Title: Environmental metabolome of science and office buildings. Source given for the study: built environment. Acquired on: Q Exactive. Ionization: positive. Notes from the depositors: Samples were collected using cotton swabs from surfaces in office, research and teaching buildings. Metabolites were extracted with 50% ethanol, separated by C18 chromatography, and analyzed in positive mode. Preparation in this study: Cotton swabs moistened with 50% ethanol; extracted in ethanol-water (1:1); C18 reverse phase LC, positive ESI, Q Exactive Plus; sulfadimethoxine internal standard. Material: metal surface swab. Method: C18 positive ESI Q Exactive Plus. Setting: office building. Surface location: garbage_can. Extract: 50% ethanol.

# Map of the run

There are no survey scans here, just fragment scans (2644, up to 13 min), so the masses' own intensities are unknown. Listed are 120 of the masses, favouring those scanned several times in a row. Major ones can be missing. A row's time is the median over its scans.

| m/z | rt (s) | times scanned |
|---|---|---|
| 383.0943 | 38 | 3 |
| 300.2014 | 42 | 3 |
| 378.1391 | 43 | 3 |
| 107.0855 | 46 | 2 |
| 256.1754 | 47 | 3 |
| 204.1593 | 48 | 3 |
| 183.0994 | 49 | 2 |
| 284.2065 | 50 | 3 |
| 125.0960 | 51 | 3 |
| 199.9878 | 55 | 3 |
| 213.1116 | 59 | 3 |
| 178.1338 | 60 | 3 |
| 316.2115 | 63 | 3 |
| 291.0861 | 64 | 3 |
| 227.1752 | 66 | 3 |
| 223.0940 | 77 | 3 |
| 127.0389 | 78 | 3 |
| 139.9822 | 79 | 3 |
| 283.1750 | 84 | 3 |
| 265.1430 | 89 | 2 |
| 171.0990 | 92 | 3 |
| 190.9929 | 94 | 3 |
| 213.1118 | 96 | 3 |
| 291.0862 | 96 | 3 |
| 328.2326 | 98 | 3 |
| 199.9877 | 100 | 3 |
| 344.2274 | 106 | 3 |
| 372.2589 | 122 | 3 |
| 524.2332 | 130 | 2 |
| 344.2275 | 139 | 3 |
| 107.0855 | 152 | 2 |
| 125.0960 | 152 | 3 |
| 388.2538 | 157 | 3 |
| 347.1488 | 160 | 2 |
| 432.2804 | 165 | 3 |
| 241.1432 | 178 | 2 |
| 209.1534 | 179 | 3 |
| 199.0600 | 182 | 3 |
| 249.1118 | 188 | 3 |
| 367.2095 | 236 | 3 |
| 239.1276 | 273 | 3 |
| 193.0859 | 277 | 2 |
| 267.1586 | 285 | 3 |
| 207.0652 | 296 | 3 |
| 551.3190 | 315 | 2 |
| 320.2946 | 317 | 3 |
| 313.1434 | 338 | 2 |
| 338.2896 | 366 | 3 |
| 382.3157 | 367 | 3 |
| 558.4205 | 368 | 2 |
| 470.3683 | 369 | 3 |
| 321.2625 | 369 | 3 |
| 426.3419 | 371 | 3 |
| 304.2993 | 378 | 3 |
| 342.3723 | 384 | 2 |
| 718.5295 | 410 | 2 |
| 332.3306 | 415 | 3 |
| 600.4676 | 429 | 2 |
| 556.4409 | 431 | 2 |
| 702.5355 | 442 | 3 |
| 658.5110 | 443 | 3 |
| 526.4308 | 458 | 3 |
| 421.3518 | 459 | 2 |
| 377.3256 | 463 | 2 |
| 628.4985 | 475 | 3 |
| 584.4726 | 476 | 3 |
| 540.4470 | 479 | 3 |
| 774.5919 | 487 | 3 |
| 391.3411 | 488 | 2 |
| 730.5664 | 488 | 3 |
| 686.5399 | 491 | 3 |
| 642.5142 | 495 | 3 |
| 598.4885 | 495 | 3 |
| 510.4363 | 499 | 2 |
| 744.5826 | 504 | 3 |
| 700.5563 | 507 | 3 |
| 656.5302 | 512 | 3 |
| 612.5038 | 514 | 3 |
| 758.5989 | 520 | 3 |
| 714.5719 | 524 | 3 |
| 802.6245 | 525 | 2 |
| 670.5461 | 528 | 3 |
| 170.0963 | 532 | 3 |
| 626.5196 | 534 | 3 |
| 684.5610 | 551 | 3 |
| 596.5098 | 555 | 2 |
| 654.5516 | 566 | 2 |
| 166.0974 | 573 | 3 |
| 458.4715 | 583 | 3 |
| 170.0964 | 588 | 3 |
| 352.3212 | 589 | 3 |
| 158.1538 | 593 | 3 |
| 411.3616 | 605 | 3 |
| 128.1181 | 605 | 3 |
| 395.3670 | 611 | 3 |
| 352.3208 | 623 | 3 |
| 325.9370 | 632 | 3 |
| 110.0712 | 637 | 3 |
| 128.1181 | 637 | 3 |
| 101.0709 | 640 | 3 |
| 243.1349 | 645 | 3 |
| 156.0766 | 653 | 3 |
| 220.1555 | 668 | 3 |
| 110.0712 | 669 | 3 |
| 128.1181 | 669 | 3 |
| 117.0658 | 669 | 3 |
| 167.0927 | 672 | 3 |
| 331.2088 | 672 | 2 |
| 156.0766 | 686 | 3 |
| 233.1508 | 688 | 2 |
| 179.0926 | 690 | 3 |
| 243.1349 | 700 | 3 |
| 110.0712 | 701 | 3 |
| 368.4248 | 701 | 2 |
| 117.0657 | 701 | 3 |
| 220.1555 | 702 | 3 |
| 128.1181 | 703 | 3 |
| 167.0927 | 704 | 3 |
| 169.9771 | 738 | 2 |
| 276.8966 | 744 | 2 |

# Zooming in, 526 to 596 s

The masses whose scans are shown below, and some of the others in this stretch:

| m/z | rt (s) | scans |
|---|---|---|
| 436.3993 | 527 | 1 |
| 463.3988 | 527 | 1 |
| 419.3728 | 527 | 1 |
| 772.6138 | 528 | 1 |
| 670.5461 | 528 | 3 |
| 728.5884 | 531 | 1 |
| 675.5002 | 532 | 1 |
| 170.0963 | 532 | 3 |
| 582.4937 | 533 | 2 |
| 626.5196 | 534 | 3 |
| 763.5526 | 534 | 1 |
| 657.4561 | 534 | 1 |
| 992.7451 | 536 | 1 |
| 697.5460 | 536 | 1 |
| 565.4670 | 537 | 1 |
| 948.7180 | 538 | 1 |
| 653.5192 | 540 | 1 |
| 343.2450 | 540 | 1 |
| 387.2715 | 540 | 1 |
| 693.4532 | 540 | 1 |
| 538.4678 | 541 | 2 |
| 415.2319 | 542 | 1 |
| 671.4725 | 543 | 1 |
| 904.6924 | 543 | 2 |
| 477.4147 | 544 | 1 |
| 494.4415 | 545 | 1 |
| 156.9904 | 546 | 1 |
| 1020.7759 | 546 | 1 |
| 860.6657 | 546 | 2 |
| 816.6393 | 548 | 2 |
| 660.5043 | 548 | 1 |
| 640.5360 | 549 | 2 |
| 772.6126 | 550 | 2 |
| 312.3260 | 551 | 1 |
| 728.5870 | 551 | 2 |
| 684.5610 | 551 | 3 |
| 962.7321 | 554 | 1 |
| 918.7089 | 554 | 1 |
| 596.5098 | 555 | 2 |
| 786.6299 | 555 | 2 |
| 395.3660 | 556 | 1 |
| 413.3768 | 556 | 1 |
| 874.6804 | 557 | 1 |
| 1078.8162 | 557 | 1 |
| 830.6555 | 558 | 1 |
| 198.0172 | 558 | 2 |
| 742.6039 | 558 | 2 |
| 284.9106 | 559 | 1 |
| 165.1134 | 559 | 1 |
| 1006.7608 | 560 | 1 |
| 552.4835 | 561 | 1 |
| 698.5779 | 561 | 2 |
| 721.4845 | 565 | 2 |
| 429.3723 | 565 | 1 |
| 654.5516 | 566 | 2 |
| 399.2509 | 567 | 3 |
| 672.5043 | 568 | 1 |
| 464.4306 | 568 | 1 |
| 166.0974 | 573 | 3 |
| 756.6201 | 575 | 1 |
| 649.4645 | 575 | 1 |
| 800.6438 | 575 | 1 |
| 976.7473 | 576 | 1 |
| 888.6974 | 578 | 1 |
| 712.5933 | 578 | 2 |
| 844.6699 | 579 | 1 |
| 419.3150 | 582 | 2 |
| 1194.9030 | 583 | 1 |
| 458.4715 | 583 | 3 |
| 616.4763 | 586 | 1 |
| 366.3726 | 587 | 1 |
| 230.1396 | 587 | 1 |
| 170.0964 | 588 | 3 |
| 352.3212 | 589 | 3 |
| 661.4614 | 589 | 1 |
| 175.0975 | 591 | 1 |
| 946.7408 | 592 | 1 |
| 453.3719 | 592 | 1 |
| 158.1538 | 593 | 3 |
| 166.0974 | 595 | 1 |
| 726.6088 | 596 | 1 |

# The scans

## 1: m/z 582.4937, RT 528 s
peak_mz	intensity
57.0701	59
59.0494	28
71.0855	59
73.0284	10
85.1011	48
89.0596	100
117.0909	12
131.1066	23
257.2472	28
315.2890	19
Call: Ion C31H68NO8+, likely [M+NH4]+ of C31H64O8; structure open.
Structure candidates for C31H64O8 [M+NH4]+, most likely first: CCCCCCCCCCCCOCC(C)OCC(C)OCC(C)OCC(C)OCC(C)OCCOCCO: 0.09; CCCCCCCCCCCCCOCC(C)OCC(C)OCC(C)OCC(C)OCCOCCOCCO: 0.04; something else: 0.87
Peak assignments: m/z 315.2890 C19H39O3+; m/z 257.2472 C16H33O2+; m/z 131.1066 C7H15O2+; m/z 117.0909 C6H13O2+; m/z 85.1011 C6H13+; m/z 73.0284 C3H5O2+; m/z 71.0855 C5H11+; m/z 59.0494 C3H7O+; m/z 57.0701 C4H9+

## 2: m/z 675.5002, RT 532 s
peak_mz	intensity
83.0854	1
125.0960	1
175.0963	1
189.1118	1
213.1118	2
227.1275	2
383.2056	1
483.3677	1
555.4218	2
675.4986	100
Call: Ion C35H72NaO10+, likely [M+Na]+ of C35H72O10; structure open. Class: Organooxygen compounds. Another ion of the same compound would help confirm this.
Peak assignments: m/z 675.4986 C35H72NaO10+ (precursor); m/z 555.4218 C30H60NaO7+ (C5H12O3 lost); m/z 227.1275 C12H19O4+; m/z 213.1118 C11H17O4+; m/z 189.1118 C9H17O4+; m/z 175.0963 C8H15O4+; m/z 125.0960 C8H13O+; m/z 83.0854 C6H11+

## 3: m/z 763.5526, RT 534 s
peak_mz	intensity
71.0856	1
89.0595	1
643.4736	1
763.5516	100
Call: Ion C39H80NaO12+, likely [M+Na]+ of C39H80O12; structure open. Class: Organooxygen compounds. Another ion of the same compound would help confirm this.
Peak assignments: m/z 763.5516 C39H80NaO12+ (precursor); m/z 643.4736 C34H68NaO9+ (C5H12O3 lost); m/z 89.0595 C4H9O2+; m/z 71.0856 C5H11+

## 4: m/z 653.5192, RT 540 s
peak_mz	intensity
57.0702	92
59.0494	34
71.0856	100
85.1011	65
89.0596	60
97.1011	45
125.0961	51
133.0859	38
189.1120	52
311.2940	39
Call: Ion C35H73O10+, likely [M+H]+ of C35H72O10; structure open. Class: Organooxygen compounds.
Structure candidates for C35H72O10 [M+H]+, most likely first: CCCCCCCCCCCCCCOCC(C)OCC(C)OCC(C)OCCOCCOCCOCCOCCOCCO: 0.07; CCCCCCCCCCCCOCC(C)OCC(C)OCC(C)OCC(C)OCC(C)OCCOCCOCCOCCO: 0.04; something else: 0.89
Peak assignments: m/z 311.2940 C20H39O2+; m/z 189.1120 C9H17O4+; m/z 125.0961 C8H13O+; m/z 97.1011 C7H13+; m/z 85.1011 C6H13+; m/z 71.0856 C5H11+; m/z 59.0494 C3H7O+; m/z 57.0702 C4H9+

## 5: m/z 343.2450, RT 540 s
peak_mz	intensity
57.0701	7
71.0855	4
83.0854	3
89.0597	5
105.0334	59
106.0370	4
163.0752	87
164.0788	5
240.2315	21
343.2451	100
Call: Low-mass fragments fit 89.0597 C4H9O2+, 57.0701 C4H9+.

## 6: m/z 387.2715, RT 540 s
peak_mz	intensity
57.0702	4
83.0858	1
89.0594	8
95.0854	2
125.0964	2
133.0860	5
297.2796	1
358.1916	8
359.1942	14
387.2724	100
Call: Ion formula probably C24H36NO3+. The selected precursor is its M+1 isotope peak.

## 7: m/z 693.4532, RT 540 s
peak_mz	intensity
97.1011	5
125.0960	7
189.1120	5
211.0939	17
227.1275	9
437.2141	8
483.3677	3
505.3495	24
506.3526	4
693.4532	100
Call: Ion formula probably C37H66NaO10+.
Peak assignments: m/z 693.4532 C37H66NaO10+ (precursor); m/z 505.3495 C28H50NaO6+ (C9H16O4 lost); m/z 483.3677 C28H51O6+; m/z 437.2141 C21H34NaO8+; m/z 227.1275 C12H19O4+; m/z 211.0939 C9H16NaO4+; m/z 189.1120 C9H17O4+; m/z 125.0960 C8H13O+; m/z 97.1011 C7H13+

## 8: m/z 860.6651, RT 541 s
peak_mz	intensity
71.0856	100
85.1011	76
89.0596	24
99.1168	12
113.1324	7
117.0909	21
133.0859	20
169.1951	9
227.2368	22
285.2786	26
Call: Ion C44H94NO14+, likely [M+NH4]+ of C44H90O14; structure open. Class: Organooxygen compounds.
Structure candidates for C44H90O14 [M+NH4]+, most likely first: CCCCCCCCCCCCCCOCC(C)OCC(C)OCC(C)OCC(C)OCCOCCOCCOCCOCCOCCOCCOCCOCCO (in silico): 0.07; CCCCCCCCCCCCOCC(C)OCC(C)OCC(C)OCC(C)OCC(C)OCC(C)OCCOCCOCCOCCOCCOCCOCCO (in silico): 0.05; something else: 0.88
Peak assignments: m/z 285.2786 C18H37O2+; m/z 227.2368 C15H31O+; m/z 169.1951 C12H25+; m/z 133.0859 C6H13O3+; m/z 117.0909 C6H13O2+; m/z 113.1324 C8H17+; m/z 99.1168 C7H15+; m/z 89.0596 C4H9O2+; m/z 85.1011 C6H13+; m/z 71.0856 C5H11+

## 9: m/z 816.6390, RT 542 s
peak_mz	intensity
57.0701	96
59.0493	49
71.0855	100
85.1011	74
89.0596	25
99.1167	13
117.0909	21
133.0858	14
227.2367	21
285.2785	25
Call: Ion C42H90NO13+, likely [M+NH4]+ of C42H86O13; structure open. Class: Organooxygen compounds.
Structure candidates for C42H86O13 [M+NH4]+, most likely first: CCCCCCCCCCCCOCC(C)OCC(C)OCC(C)OCC(C)OCC(C)OCC(C)OCCOCCOCCOCCOCCOCCO: 0.16; CCCCCCCCCCCCCOCC(C)OCC(C)OCC(C)OCC(C)OCC(C)OCCOCCOCCOCCOCCOCCOCCO (in silico): 0.06; something else: 0.78
Peak assignments: m/z 285.2785 C18H37O2+; m/z 227.2367 C15H31O+; m/z 133.0858 C6H13O3+; m/z 117.0909 C6H13O2+; m/z 99.1167 C7H15+; m/z 89.0596 C4H9O2+; m/z 85.1011 C6H13+; m/z 71.0855 C5H11+; m/z 59.0493 C3H7O+; m/z 57.0701 C4H9+

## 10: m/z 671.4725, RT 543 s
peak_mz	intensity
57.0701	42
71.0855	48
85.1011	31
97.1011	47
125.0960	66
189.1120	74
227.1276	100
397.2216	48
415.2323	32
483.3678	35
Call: Ion formula probably C37H67O10+.
Peak assignments: m/z 483.3678 C28H51O6+ (C9H16O4 lost); m/z 415.2323 C21H35O8+; m/z 397.2216 C21H33O7+; m/z 227.1276 C12H19O4+; m/z 189.1120 C9H17O4+; m/z 125.0960 C8H13O+; m/z 97.1011 C7H13+; m/z 85.1011 C6H13+; m/z 71.0855 C5H11+; m/z 57.0701 C4H9+

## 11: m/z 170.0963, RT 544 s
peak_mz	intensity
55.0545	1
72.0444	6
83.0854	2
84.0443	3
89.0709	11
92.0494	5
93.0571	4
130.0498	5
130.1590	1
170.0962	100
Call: Composition C12H12N+; not identified further.

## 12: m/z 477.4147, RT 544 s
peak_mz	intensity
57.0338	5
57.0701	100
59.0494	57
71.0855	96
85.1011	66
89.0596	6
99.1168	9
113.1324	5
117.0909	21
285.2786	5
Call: Ion C27H57O6+, likely [M+H]+ of C27H56O6; structure open. Class: Organooxygen compounds.
Structure candidates for C27H56O6 [M+H]+, most likely first: CCCCCCCCCCCCOCC(C)OCC(C)OCC(C)OCC(C)OCC(C)O (in silico): 0.16; CCCCCCCCCCCCOC(C)COC(C)COC(C)COC(C)COC(C)CO: 0.16; something else: 0.68
Peak assignments: m/z 285.2786 C18H37O2+ (C9H20O4 lost); m/z 117.0909 C6H13O2+; m/z 113.1324 C8H17+; m/z 99.1168 C7H15+; m/z 85.1011 C6H13+; m/z 71.0855 C5H11+; m/z 59.0494 C3H7O+; m/z 57.0701 C4H9+; m/z 57.0338 C3H5O+

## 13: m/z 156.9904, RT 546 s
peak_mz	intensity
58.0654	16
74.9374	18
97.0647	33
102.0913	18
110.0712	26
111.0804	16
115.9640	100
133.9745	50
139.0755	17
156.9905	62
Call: Unassigned.

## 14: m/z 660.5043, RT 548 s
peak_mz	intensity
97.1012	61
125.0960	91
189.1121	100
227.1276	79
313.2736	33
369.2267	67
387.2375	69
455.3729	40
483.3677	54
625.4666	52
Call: Ion formula probably C36H70NO9+.
Peak assignments: m/z 625.4666 C36H65O8+ (H2O + NH3 lost); m/z 483.3677 C28H51O6+ (C8H19NO3 lost); m/z 455.3729 C27H51O5+; m/z 387.2375 C20H35O7+; m/z 313.2736 C19H37O3+; m/z 227.1276 C12H19O4+; m/z 189.1121 C9H17O4+; m/z 125.0960 C8H13O+; m/z 97.1012 C7H13+

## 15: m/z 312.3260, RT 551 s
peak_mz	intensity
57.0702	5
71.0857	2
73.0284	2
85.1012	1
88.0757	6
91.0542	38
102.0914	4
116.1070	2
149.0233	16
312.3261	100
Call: Ion formula probably C20H42NO+.

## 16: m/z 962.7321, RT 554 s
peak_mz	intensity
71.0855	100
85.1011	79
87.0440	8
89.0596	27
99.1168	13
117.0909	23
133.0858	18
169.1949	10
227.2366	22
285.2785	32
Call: Low-mass fragments fit 169.1949 C12H25+, 133.0858 C6H13O3+, 117.0909 C6H13O2+, 99.1168 C7H15+, 89.0596 C4H9O2+, 87.0440 C4H7O2+, 85.1011 C6H13+, 71.0855 C5H11+. Often a marker: 133.0858 (polyethylene glycol unit), 89.0596 (polyethylene glycol unit); isomers are possible.

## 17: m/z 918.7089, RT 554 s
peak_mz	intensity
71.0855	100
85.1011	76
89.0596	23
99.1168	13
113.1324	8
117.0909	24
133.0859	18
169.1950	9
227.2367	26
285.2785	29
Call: Low-mass fragments fit 169.1950 C12H25+, 133.0859 C6H13O3+, 117.0909 C6H13O2+, 113.1324 C8H17+, 99.1168 C7H15+, 89.0596 C4H9O2+, 85.1011 C6H13+, 71.0855 C5H11+. Often a marker: 133.0859 (polyethylene glycol unit), 89.0596 (polyethylene glycol unit); isomers are possible.

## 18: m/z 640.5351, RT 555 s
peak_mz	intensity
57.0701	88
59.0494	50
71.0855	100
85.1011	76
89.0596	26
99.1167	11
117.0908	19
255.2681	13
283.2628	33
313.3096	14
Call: Tentatively CCCCCCCCCCCCOCC(C)OCC(C)OCC(C)OCC(C)OCC(C)OCC(C)OCCOCCO or a related isomer (C34H70O9, [M+NH4]+).
Structure candidates for C34H70O9 [M+NH4]+, most likely first: CCCCCCCCCCCCOCC(C)OCC(C)OCC(C)OCC(C)OCC(C)OCC(C)OCCOCCO: 0.14; CCCCCCCCCCOCC(C)OCC(C)OCC(C)OCC(C)OCC(C)OCC(C)OCC(C)OCC(C)O (in silico): 0.05; CCCCCCCCCCCCCOCC(C)OCC(C)OCC(C)OCC(C)OCC(C)OCCOCCOCCO: 0.04; something else: 0.77
Peak assignments: m/z 313.3096 C20H41O2+; m/z 283.2628 C18H35O2+; m/z 255.2681 C17H35O+; m/z 117.0908 C6H13O2+; m/z 99.1167 C7H15+; m/z 85.1011 C6H13+; m/z 71.0855 C5H11+; m/z 59.0494 C3H7O+; m/z 57.0701 C4H9+

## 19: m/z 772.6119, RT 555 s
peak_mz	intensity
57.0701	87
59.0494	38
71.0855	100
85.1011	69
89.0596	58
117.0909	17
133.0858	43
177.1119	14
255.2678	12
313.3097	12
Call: Tentatively CCCCCCCCCCCCCCCCCCOCCOCCOCCOCCOCCOCCOCCOCCOCCOCCOCCO or a related isomer (C40H82O12, [M+NH4]+). Class: Organooxygen compounds.
Peak assignments: m/z 313.3097 C20H41O2+; m/z 255.2678 C17H35O+; m/z 177.1119 C8H17O4+; m/z 133.0858 C6H13O3+; m/z 117.0909 C6H13O2+; m/z 89.0596 C4H9O2+; m/z 85.1011 C6H13+; m/z 71.0855 C5H11+; m/z 59.0494 C3H7O+; m/z 57.0701 C4H9+

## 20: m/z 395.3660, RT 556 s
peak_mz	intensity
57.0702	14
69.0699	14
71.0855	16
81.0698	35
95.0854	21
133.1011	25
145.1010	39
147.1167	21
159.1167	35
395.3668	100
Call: Ion C29H47+, likely [M+H-2H2O]+ of C29H50O2; structure open. Class: Steroids and steroid derivatives.
Peak assignments: m/z 395.3668 C29H47+ (precursor); m/z 159.1167 C12H15+; m/z 147.1167 C11H15+; m/z 145.1010 C11H13+; m/z 133.1011 C10H13+; m/z 95.0854 C7H11+; m/z 81.0698 C6H9+; m/z 71.0855 C5H11+; m/z 69.0699 C5H9+; m/z 57.0702 C4H9+

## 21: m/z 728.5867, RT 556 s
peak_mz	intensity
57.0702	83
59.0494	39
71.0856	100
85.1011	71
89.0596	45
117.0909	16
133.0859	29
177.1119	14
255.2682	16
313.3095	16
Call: Tentatively CCCCCCCCCCCCCOCC(C)OCC(C)OCC(C)OCC(C)OCC(C)OCCOCCOCCOCCOCCO or a related isomer (C38H78O11, [M+NH4]+).
Structure candidates for C38H78O11 [M+NH4]+, most likely first: CCCCCCCCCCCCCOCC(C)OCC(C)OCC(C)OCC(C)OCC(C)OCCOCCOCCOCCOCCO: 0.24; CCCCCCCCCCCCOCC(C)OCC(C)OCC(C)OCC(C)OCC(C)OCC(C)OCCOCCOCCOCCO: 0.09; CCCCCCCCCCCCCCOCC(C)OCC(C)OCC(C)OCC(C)OCCOCCOCCOCCOCCOCCO: 0.04; something else: 0.63
Peak assignments: m/z 313.3095 C20H41O2+; m/z 255.2682 C17H35O+; m/z 117.0909 C6H13O2+; m/z 85.1011 C6H13+; m/z 71.0856 C5H11+; m/z 59.0494 C3H7O+; m/z 57.0702 C4H9+

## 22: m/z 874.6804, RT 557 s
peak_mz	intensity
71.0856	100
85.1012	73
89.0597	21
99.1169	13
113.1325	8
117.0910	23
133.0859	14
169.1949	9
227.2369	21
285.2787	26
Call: Ion C45H96NO14+, likely [M+NH4]+ of C45H92O14; structure open. Class: Organooxygen compounds.
Peak assignments: m/z 285.2787 C18H37O2+; m/z 227.2369 C15H31O+; m/z 169.1949 C12H25+; m/z 133.0859 C6H13O3+; m/z 117.0910 C6H13O2+; m/z 113.1325 C8H17+; m/z 99.1169 C7H15+; m/z 89.0597 C4H9O2+; m/z 85.1012 C6H13+; m/z 71.0856 C5H11+

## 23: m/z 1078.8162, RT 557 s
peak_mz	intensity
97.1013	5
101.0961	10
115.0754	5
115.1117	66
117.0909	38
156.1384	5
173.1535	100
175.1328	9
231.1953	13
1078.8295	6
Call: Low-mass fragments fit 173.1535 C10H21O2+, 156.1384 C9H18NO+, 117.0909 C6H13O2+, 115.1117 C7H15O+, 101.0961 C6H13O+.

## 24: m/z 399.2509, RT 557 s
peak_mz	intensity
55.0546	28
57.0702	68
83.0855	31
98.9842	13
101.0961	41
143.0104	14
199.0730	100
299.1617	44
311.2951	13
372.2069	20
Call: [M+H]+ of C18H39O7P, probably Tri(butoxyethyl)phosphate, CCCCOCCOP(=O)(OCCOCCCC)OCCOCCCC. Class: Organic phosphoric acids and derivatives.
Structure candidates for C18H39O7P [M+H]+, most likely first: Tri(butoxyethyl)phosphate, CCCCOCCOP(=O)(OCCOCCCC)OCCOCCCC: 0.76; something else: 0.24
Peak assignments: m/z 299.1617 C12H28O6P+ (C6H12O lost); m/z 199.0730 C6H16O5P+; m/z 143.0104 C2H8O5P+; m/z 101.0961 C6H13O+; m/z 98.9842 H4O4P+; m/z 83.0855 C6H11+; m/z 57.0702 C4H9+; m/z 55.0546 C4H7+

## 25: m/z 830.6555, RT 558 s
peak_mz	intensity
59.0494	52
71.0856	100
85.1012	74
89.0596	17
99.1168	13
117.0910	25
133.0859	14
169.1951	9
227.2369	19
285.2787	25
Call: Ion C43H92NO13+, likely [M+NH4]+ of C43H88O13; structure open. Class: Organooxygen compounds.
Structure candidates for C43H88O13 [M+NH4]+, most likely first: CCCCCCCCCCCCCCOCC(C)OCC(C)OCC(C)OCC(C)OCC(C)OCCOCCOCCOCCOCCOCCOCCO (in silico): 0.17; CCCCCCCCCCCCCOCC(C)OCC(C)OCC(C)OCC(C)OCC(C)OCC(C)OCCOCCOCCOCCOCCOCCO: 0.05; something else: 0.78
Peak assignments: m/z 285.2787 C18H37O2+; m/z 227.2369 C15H31O+; m/z 169.1951 C12H25+; m/z 133.0859 C6H13O3+; m/z 117.0910 C6H13O2+; m/z 99.1168 C7H15+; m/z 89.0596 C4H9O2+; m/z 85.1012 C6H13+; m/z 71.0856 C5H11+; m/z 59.0494 C3H7O+

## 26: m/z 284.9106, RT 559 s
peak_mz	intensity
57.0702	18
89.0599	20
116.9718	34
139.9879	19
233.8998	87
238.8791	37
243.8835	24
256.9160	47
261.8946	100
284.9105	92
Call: Reads as inorganic or metal-containing ion.

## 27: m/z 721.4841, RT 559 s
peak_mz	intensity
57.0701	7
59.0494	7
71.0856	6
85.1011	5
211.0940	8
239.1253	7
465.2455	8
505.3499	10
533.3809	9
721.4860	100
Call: Ion formula probably C39H70NaO10+.
Peak assignments: m/z 721.4860 C39H70NaO10+ (precursor); m/z 533.3809 C30H54NaO6+ (C9H16O4 lost); m/z 505.3499 C28H50NaO6+; m/z 465.2455 C23H38NaO8+; m/z 239.1253 C11H20NaO4+; m/z 211.0940 C9H16NaO4+; m/z 85.1011 C6H13+; m/z 71.0856 C5H11+; m/z 59.0494 C3H7O+; m/z 57.0701 C4H9+

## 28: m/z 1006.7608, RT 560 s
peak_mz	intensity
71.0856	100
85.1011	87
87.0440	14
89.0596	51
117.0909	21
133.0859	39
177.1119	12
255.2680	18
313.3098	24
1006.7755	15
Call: Low-mass fragments fit 133.0859 C6H13O3+, 117.0909 C6H13O2+, 89.0596 C4H9O2+, 87.0440 C4H7O2+, 85.1011 C6H13+, 71.0856 C5H11+. Often a marker: 133.0859 (polyethylene glycol unit), 89.0596 (polyethylene glycol unit); isomers are possible.

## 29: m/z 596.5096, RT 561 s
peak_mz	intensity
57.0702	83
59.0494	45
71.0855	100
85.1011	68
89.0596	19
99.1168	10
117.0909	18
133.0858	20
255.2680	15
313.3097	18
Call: Tentatively CCCCCCCCCCCCCOCC(C)OCC(C)OCC(C)OCC(C)OCC(C)OCCOCCO or a related isomer (C32H66O8, [M+NH4]+).
Structure candidates for C32H66O8 [M+NH4]+, most likely first: CCCCCCCCCCCCCOCC(C)OCC(C)OCC(C)OCC(C)OCC(C)OCCOCCO: 0.25; CCCCCCCCCCCCCCOCC(C)OCC(C)OCC(C)OCC(C)OCCOCCOCCO: 0.03; something else: 0.72
Peak assignments: m/z 313.3097 C20H41O2+; m/z 255.2680 C17H35O+; m/z 117.0909 C6H13O2+; m/z 99.1168 C7H15+; m/z 85.1011 C6H13+; m/z 71.0855 C5H11+; m/z 59.0494 C3H7O+; m/z 57.0702 C4H9+

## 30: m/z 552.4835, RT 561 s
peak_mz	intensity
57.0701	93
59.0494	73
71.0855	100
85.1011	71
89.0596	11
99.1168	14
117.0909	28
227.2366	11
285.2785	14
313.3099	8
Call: Ion C30H66NO7+, likely [M+NH4]+ of C30H62O7; structure open. Class: Organooxygen compounds.
Structure candidates for C30H62O7 [M+NH4]+, most likely first: CCCCCCCCCCCCOCC(C)OCC(C)OCC(C)OCC(C)OCC(C)OCC(C)O: 0.38; CCCCCCCCCCCCCCCOCC(C)OCC(C)OCC(C)OCCOCCOCCO: 0.05; something else: 0.57
Peak assignments: m/z 285.2785 C18H37O2+; m/z 227.2366 C15H31O+; m/z 117.0909 C6H13O2+; m/z 99.1168 C7H15+; m/z 85.1011 C6H13+; m/z 71.0855 C5H11+; m/z 59.0494 C3H7O+; m/z 57.0701 C4H9+

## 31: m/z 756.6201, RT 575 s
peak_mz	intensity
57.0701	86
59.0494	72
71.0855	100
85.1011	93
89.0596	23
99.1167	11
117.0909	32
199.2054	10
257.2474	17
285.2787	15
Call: Ion C40H86NO11+, likely [M+NH4]+ of C40H82O11; structure open. Class: Organooxygen compounds.
Structure candidates for C40H82O11 [M+NH4]+, most likely first: CCCCCCCCCCOCC(C)OCC(C)OCC(C)OCC(C)OCC(C)OCC(C)OCC(C)OCC(C)OCC(C)OCC(C)O (in silico): 0.15; CCCCCCCCCCOC(C)COC(C)COC(C)COC(C)COC(C)COC(C)COC(C)COC(C)COC(C)COC(C)CO: 0.11; CCCCCCCCCCCCCCOCC(C)OCC(C)OCC(C)OCC(C)OCC(C)OCC(C)OCCOCCOCCOCCO: 0.04; something else: 0.70
Peak assignments: m/z 285.2787 C18H37O2+; m/z 257.2474 C16H33O2+; m/z 199.2054 C13H27O+; m/z 117.0909 C6H13O2+; m/z 99.1167 C7H15+; m/z 85.1011 C6H13+; m/z 71.0855 C5H11+; m/z 59.0494 C3H7O+; m/z 57.0701 C4H9+

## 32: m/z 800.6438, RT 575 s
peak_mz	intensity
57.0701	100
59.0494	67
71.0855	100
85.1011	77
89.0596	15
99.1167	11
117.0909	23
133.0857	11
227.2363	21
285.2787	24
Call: Ion C42H90NO12+, likely [M+NH4]+ of C42H86O12; structure open.
Peak assignments: m/z 285.2787 C18H37O2+; m/z 227.2363 C15H31O+; m/z 117.0909 C6H13O2+; m/z 99.1167 C7H15+; m/z 85.1011 C6H13+; m/z 71.0855 C5H11+; m/z 59.0494 C3H7O+; m/z 57.0701 C4H9+

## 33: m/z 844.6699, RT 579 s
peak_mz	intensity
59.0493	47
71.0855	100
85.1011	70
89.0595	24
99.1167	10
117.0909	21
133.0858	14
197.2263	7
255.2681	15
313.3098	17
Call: Ion C44H94NO13+, likely [M+NH4]+ of C44H90O13; structure open. Class: Organooxygen compounds.
Peak assignments: m/z 313.3098 C20H41O2+; m/z 255.2681 C17H35O+; m/z 197.2263 C14H29+; m/z 117.0909 C6H13O2+; m/z 99.1167 C7H15+; m/z 85.1011 C6H13+; m/z 71.0855 C5H11+; m/z 59.0493 C3H7O+

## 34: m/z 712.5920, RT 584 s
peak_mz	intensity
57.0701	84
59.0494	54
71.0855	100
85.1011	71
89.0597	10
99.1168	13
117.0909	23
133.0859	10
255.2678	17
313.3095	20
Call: Ion C38H82NO10+, likely [M+NH4]+ of C38H78O10; structure open. Class: Organooxygen compounds.
Structure candidates for C38H78O10 [M+NH4]+, most likely first: CCCCCCCCCCCCCCOCC(C)OCC(C)OCC(C)OCC(C)OCC(C)OCC(C)OCCOCCOCCO: 0.15; something else: 0.85
Peak assignments: m/z 313.3095 C20H41O2+; m/z 255.2678 C17H35O+; m/z 117.0909 C6H13O2+; m/z 99.1168 C7H15+; m/z 85.1011 C6H13+; m/z 71.0855 C5H11+; m/z 59.0494 C3H7O+; m/z 57.0701 C4H9+

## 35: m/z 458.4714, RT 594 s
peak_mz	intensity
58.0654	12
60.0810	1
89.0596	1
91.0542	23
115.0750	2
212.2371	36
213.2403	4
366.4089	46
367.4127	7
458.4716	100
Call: Composition C32H60N+; not identified further.
Peak assignments: m/z 458.4716 C32H60N+ (precursor); m/z 366.4089 C25H52N+ (C7H8 lost); m/z 212.2371 C14H30N+; m/z 91.0542 C7H7+; m/z 58.0654 C3H8N+

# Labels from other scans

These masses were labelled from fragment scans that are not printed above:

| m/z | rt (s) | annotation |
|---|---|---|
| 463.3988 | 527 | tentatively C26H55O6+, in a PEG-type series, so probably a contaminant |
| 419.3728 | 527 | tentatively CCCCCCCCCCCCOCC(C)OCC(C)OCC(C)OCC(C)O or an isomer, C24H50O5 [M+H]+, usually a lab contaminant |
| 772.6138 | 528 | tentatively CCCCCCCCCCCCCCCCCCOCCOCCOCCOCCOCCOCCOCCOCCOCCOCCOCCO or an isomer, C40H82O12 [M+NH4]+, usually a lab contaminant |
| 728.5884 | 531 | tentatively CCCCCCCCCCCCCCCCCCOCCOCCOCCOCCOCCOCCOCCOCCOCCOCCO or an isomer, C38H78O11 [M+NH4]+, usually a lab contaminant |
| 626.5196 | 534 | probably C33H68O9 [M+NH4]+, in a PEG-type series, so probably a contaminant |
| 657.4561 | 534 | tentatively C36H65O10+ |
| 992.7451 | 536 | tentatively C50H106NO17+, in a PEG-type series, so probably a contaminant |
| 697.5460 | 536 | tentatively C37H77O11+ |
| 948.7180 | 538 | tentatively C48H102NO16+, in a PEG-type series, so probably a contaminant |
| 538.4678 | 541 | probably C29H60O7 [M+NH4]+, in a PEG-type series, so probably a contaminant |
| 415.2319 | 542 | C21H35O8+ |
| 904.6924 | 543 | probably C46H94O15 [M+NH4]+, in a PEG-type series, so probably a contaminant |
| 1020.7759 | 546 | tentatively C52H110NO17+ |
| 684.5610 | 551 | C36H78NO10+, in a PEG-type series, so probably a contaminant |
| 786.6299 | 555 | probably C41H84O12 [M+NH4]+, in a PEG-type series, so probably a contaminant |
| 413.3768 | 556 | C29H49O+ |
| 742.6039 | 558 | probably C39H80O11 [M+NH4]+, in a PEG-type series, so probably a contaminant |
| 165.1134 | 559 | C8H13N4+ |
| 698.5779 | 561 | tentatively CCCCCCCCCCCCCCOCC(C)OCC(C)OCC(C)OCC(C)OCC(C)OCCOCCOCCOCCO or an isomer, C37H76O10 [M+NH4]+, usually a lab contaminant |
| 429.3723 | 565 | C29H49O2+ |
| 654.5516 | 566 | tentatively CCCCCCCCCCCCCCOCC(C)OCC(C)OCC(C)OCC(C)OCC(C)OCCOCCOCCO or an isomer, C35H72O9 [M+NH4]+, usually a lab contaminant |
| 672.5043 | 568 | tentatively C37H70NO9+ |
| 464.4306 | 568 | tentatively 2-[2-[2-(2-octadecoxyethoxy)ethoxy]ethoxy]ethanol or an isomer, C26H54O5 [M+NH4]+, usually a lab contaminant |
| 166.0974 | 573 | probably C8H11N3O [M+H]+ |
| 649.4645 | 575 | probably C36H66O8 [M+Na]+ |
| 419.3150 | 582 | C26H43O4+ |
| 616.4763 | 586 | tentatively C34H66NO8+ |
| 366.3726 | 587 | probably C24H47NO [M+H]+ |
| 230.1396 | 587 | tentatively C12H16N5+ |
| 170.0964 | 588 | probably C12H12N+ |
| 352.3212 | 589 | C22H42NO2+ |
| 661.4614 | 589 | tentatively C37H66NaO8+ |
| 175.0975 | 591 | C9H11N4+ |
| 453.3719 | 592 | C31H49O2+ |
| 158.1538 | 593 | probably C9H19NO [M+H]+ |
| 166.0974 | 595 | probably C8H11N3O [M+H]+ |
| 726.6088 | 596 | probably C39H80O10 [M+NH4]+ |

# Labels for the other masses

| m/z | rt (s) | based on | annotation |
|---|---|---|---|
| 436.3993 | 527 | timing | probably [M+NH4]+ of the molecule that gives 419.3728 (tentatively CCCCCCCCCCCCOCC(C)OCC(C)OCC(C)OCC(C)O or an isomer), usually a lab contaminant |
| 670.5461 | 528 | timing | probably [M+NH4]+ of the molecule that gives 675.5002 (C35H72O10) |
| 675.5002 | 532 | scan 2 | probably C35H72O10 [M+Na]+ |
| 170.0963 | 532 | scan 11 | probably C12H12N+ |
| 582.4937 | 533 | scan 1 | probably C31H64O8 [M+NH4]+, in a PEG-type series, so probably a contaminant |
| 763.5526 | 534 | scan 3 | probably C39H80O12 [M+Na]+ |
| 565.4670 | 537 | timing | probably [M+H]+ of the molecule that gives 582.4937 (C31H64O8), in a PEG-type series, so probably a contaminant |
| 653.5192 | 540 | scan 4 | probably C35H72O10 [M+H]+ |
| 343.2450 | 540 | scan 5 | unlabelled |
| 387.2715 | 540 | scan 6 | perhaps an isotope peak of C24H36NO3+ |
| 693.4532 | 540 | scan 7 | tentatively C37H66NaO10+ |
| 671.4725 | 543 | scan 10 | tentatively C37H67O10+ |
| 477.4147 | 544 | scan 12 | probably C27H56O6 [M+H]+ |
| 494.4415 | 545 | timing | probably [M+NH4]+ of the molecule that gives 477.4147 (C27H56O6) |
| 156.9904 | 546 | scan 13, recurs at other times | unlabelled (perhaps background, or a peak's tail) |
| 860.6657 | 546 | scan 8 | probably C44H90O14 [M+NH4]+, in a PEG-type series, so probably a contaminant |
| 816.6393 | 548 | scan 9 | probably C42H86O13 [M+NH4]+, in a PEG-type series, so probably a contaminant |
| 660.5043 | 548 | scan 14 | tentatively C36H70NO9+ |
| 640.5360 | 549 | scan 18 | tentatively CCCCCCCCCCCCOCC(C)OCC(C)OCC(C)OCC(C)OCC(C)OCC(C)OCCOCCO or an isomer, C34H70O9 [M+NH4]+, usually a lab contaminant |
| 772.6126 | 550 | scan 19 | tentatively CCCCCCCCCCCCCCCCCCOCCOCCOCCOCCOCCOCCOCCOCCOCCOCCOCCO or an isomer, C40H82O12 [M+NH4]+, usually a lab contaminant |
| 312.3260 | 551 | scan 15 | tentatively C20H42NO+ |
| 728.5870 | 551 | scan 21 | tentatively CCCCCCCCCCCCCOCC(C)OCC(C)OCC(C)OCC(C)OCC(C)OCCOCCOCCOCCOCCO or an isomer, C38H78O11 [M+NH4]+, usually a lab contaminant |
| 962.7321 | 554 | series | likely an ethoxylated polymer, in a series with steps of C2H4O |
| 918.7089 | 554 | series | likely an ethoxylated polymer, in a series with steps of C2H4O |
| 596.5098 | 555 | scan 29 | tentatively CCCCCCCCCCCCCOCC(C)OCC(C)OCC(C)OCC(C)OCC(C)OCCOCCO or an isomer, C32H66O8 [M+NH4]+, usually a lab contaminant |
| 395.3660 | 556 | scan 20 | probably C29H50O2 [M+H-2H2O]+ |
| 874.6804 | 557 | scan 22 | probably C45H92O14 [M+NH4]+, in a PEG-type series, so probably a contaminant |
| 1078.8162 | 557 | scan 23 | unlabelled |
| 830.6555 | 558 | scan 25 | probably C43H88O13 [M+NH4]+, in a PEG-type series, so probably a contaminant |
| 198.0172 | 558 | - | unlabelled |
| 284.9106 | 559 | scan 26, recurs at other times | probably an inorganic or metal-containing ion (perhaps background, or a peak's tail) |
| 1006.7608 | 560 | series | likely an ethoxylated polymer, in a series with steps of C2H4O |
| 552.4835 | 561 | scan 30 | probably C30H62O7 [M+NH4]+, in a PEG-type series, so probably a contaminant |
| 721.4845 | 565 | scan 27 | tentatively C39H70NaO10+ |
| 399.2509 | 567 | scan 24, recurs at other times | likely Tri(butoxyethyl)phosphate, C18H39O7P [M+H]+, usually a lab contaminant (perhaps background, or a peak's tail) |
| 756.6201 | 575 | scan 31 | probably C40H82O11 [M+NH4]+, in a PEG-type series, so probably a contaminant |
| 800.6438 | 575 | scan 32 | probably C42H86O12 [M+NH4]+, in a PEG-type series, so probably a contaminant |
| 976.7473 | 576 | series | likely an ethoxylated polymer, in a series with steps of C2H4O |
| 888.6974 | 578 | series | likely an ethoxylated polymer, in a series with steps of C2H4O |
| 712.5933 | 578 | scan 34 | probably C38H78O10 [M+NH4]+, in a PEG-type series, so probably a contaminant |
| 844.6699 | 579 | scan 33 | probably C44H90O13 [M+NH4]+, in a PEG-type series, so probably a contaminant |
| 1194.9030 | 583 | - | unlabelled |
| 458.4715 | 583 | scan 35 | C32H60N+ |
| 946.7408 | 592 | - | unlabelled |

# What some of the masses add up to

- At 527 s, 2 masses probably come from one molecule, tentatively CCCCCCCCCCCCOCC(C)OCC(C)OCC(C)OCC(C)O or an isomer (C24H50O5), usually a lab contaminant: 419.3728 [M+H]+ and 436.3993 [M+NH4]+.
- At 532 s, 2 masses probably come from one molecule, C35H72O10: 675.5002 [M+Na]+ and 670.5461 [M+NH4]+.
- At 533 s, 2 masses probably come from one molecule, C31H64O8, in a PEG-type series, so probably a contaminant: 582.4937 [M+NH4]+ and 565.4670 [M+H]+.
- At 544 s, 2 masses probably come from one molecule, C27H56O6: 477.4147 [M+H]+ and 494.4415 [M+NH4]+.